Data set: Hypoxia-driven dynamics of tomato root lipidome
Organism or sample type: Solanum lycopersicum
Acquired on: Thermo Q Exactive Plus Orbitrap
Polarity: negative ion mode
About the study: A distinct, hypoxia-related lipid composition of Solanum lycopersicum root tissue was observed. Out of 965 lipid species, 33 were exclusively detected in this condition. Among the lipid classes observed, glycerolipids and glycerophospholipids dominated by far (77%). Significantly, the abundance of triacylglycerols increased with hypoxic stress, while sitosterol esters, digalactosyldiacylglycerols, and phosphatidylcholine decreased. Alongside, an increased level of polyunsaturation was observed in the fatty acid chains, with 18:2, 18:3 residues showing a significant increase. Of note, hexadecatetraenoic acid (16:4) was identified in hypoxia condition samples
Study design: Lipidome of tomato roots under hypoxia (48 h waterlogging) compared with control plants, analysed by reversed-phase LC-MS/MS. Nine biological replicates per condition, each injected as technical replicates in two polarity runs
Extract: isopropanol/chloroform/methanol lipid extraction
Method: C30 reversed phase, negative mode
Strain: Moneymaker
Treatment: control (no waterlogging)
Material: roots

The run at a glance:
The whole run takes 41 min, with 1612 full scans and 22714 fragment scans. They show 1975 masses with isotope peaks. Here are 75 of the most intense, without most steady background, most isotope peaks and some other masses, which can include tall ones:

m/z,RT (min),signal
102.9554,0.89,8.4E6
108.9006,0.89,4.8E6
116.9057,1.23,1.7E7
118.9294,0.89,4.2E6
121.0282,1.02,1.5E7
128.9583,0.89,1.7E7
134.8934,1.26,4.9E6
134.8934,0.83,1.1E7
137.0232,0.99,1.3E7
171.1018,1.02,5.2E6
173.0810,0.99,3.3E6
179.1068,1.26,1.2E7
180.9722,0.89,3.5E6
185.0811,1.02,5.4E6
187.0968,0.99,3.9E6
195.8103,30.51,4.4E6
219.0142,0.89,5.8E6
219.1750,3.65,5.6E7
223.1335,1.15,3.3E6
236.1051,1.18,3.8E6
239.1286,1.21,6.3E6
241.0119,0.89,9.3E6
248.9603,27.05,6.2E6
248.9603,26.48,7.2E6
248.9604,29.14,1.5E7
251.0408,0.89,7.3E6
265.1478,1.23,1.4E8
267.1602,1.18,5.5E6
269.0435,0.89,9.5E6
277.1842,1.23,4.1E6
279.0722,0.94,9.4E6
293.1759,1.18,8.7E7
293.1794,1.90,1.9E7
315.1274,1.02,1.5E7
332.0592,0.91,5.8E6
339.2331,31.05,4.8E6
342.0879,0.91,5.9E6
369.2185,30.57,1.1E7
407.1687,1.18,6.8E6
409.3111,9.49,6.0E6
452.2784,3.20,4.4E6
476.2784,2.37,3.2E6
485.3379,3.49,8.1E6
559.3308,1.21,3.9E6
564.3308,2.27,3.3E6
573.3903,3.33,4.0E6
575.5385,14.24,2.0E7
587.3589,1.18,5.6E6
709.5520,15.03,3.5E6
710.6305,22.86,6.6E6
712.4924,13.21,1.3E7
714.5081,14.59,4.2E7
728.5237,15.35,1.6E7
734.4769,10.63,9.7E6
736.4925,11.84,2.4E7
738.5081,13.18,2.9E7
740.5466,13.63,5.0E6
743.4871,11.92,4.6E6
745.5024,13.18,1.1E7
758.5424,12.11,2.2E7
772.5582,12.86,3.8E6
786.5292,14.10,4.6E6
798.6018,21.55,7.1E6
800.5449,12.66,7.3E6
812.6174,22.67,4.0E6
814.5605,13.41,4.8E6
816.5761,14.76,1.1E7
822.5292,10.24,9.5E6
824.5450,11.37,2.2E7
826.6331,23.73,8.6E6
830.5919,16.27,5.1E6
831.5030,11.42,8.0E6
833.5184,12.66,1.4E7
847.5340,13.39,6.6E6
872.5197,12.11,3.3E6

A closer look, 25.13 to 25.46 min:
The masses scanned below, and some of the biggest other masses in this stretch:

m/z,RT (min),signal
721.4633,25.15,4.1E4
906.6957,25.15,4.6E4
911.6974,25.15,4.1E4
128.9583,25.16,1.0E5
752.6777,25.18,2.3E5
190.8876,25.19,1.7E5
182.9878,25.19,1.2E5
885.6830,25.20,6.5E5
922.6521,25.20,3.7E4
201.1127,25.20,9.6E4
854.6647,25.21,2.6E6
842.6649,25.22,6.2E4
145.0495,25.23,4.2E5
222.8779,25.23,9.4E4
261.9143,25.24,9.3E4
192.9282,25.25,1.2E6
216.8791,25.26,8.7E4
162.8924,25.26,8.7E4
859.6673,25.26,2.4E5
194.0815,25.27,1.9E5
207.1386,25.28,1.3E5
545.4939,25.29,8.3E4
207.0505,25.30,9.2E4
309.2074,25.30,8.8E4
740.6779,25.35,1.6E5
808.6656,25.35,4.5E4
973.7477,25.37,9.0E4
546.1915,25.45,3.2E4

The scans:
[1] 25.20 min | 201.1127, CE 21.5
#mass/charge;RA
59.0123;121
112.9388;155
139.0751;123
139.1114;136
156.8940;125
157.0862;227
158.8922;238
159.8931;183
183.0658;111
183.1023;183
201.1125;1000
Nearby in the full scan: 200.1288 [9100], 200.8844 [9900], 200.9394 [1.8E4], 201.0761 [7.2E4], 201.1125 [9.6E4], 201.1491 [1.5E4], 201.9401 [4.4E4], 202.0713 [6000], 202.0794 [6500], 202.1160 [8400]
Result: Ion formula C10H17O4-; adduct and structure open. The spectrum may be mixed.

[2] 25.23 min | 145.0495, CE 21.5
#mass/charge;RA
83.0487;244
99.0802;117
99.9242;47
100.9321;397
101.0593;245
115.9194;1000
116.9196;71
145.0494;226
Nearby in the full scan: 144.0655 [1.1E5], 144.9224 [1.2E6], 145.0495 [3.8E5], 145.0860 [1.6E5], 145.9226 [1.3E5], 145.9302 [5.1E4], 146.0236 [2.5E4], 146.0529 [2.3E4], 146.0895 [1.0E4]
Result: Likely inorganic or metal-containing ion. This scan alone may not settle the call. The spectrum may be mixed.

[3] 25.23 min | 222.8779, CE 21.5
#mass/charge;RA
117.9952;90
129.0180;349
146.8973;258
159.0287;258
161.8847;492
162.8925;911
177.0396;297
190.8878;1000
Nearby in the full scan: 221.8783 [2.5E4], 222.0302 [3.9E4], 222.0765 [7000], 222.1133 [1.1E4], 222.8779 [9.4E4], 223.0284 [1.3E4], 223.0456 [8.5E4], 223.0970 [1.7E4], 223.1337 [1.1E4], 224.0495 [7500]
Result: Likely inorganic or metal-containing ion. The spectrum may be mixed.

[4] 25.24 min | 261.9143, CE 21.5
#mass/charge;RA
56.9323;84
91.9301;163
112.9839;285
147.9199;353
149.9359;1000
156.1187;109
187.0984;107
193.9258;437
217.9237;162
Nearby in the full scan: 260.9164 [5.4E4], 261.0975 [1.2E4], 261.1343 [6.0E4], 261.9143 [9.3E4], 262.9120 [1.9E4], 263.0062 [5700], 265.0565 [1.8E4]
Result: Likely inorganic or metal-containing ion.

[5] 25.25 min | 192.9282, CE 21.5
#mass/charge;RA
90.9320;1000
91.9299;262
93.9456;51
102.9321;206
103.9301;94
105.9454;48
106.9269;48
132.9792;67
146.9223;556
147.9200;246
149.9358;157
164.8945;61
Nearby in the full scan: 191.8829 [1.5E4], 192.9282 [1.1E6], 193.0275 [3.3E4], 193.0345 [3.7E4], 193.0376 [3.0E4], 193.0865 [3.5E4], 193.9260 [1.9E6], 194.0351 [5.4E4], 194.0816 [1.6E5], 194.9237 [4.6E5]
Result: Likely inorganic or metal-containing ion.

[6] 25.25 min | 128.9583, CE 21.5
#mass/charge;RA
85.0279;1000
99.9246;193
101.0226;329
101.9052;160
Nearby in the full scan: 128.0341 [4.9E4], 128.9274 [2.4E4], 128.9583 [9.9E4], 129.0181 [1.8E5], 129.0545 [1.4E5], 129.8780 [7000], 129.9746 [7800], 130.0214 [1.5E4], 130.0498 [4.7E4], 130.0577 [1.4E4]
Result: Likely inorganic or metal-containing ion. This scan alone may not settle the call. The spectrum may be mixed.

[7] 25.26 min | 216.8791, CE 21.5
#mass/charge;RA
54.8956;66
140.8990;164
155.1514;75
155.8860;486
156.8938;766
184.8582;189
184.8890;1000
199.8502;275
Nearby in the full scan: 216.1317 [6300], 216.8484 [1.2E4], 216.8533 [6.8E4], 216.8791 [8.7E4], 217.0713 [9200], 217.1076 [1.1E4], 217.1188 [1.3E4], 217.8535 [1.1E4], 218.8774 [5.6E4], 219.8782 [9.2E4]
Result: Likely inorganic or metal-containing ion. The spectrum may be mixed.

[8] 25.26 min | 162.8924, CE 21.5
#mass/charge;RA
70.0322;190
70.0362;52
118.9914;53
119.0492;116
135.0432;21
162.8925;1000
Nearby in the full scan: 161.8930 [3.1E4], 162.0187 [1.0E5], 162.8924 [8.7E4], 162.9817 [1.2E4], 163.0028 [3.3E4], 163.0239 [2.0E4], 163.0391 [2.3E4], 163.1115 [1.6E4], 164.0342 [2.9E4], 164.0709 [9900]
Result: Likely inorganic or metal-containing ion. This scan alone may not settle the call. The spectrum may be mixed.

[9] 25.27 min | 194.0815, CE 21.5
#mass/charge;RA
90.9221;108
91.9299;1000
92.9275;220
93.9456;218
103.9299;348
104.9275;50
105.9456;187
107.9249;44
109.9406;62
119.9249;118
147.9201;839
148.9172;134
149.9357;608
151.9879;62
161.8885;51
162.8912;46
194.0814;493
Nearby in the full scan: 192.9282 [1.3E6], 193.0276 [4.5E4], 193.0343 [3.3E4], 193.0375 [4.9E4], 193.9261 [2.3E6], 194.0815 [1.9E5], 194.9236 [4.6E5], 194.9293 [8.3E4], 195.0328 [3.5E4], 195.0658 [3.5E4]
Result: Likely inorganic or metal-containing ion. The spectrum may be mixed.

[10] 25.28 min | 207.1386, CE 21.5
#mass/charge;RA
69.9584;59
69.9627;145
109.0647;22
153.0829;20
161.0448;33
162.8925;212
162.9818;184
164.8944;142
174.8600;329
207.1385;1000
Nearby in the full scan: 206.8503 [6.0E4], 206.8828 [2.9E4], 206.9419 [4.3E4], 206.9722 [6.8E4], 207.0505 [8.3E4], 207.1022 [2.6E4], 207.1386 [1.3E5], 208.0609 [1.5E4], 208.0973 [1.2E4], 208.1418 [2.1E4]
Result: Ion formula C13H19O2-; adduct and structure open. Possibly formed in the source. The spectrum may be mixed.

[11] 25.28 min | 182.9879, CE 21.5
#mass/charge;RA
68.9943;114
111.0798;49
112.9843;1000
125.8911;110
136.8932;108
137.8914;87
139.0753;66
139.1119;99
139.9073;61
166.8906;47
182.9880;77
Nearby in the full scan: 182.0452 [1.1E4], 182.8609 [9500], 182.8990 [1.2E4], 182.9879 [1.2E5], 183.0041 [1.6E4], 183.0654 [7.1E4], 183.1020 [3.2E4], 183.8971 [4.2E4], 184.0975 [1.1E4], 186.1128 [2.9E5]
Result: Likely inorganic or metal-containing ion. This scan alone may not settle the call. The spectrum may be mixed.

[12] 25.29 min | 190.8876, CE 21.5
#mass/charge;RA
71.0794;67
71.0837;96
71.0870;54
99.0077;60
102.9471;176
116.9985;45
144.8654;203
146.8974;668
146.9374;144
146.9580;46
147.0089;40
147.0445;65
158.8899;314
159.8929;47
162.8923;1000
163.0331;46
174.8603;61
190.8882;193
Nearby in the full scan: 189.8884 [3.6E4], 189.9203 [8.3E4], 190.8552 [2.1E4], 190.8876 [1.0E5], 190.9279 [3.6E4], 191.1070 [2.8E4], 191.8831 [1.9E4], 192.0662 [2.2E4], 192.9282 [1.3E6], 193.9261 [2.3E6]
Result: Likely inorganic or metal-containing ion. The spectrum may be mixed.

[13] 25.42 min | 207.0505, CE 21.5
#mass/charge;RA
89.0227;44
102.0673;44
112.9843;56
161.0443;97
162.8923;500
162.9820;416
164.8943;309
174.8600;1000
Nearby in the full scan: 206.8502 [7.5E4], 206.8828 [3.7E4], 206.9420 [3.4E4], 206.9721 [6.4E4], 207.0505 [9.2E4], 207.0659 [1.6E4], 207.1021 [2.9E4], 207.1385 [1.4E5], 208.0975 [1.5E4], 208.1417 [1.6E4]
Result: Likely inorganic or metal-containing ion. The spectrum may be mixed.

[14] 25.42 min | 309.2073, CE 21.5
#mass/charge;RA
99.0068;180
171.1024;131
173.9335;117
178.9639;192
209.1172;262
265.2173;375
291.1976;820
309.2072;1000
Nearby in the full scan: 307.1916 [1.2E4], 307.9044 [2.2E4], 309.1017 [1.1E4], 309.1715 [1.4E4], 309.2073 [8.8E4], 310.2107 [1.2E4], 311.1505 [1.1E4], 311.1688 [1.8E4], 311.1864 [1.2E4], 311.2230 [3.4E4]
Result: Likely formula C18H30O4 ([M-H]-, ion C18H29O4-).

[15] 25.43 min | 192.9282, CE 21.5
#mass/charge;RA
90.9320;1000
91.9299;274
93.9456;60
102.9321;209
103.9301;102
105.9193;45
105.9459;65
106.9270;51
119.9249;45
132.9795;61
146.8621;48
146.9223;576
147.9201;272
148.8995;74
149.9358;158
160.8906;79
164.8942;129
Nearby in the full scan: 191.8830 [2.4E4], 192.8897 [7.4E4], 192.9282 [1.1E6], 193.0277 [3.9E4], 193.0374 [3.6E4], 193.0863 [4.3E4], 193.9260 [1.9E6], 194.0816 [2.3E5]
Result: Likely inorganic or metal-containing ion.

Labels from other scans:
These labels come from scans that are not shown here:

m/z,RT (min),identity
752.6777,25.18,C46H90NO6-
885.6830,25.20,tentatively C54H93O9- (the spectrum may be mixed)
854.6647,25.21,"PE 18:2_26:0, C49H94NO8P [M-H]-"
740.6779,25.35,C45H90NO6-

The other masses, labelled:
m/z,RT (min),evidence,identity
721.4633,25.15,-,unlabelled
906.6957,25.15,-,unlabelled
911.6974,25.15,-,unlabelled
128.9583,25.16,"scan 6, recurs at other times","probably an inorganic or metal-containing ion (perhaps background, or a peak's tail)"
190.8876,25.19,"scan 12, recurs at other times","probably an inorganic or metal-containing ion (perhaps background, or a peak's tail)"
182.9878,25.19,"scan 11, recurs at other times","probably an inorganic or metal-containing ion (perhaps background, or a peak's tail)"
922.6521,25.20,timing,probably [M-H+HCOONa]- of the molecule that gives 854.6647 (PE 18:2_26:0)
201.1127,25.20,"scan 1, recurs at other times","probably C10H17O4- (the spectrum may be mixed) (perhaps background, or a peak's tail)"
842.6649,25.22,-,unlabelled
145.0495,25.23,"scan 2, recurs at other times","probably an inorganic or metal-containing ion (perhaps background, or a peak's tail)"
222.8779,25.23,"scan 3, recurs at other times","probably an inorganic or metal-containing ion (perhaps background, or a peak's tail)"
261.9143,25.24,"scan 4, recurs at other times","probably an inorganic or metal-containing ion (perhaps background, or a peak's tail)"
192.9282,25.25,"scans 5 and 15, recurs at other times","probably an inorganic or metal-containing ion (perhaps background, or a peak's tail)"
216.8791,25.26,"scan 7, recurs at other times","probably an inorganic or metal-containing ion (perhaps background, or a peak's tail)"
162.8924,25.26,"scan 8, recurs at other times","probably an inorganic or metal-containing ion (perhaps background, or a peak's tail)"
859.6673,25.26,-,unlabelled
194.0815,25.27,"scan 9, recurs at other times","probably an inorganic or metal-containing ion (perhaps background, or a peak's tail)"
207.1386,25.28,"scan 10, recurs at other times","probably C13H19O2- (the spectrum may be mixed) (perhaps background, or a peak's tail)"
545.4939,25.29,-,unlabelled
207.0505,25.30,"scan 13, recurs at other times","probably an inorganic or metal-containing ion (perhaps background, or a peak's tail)"
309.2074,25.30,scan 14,probably C18H30O4 [M-H]-
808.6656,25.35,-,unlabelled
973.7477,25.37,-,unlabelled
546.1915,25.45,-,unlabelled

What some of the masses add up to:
- At 25.21 min, 2 masses probably come from one molecule, PE 18:2_26:0 (C49H94NO8P): 854.6647 [M-H]- and 922.6521 [M-H+HCOONa]-.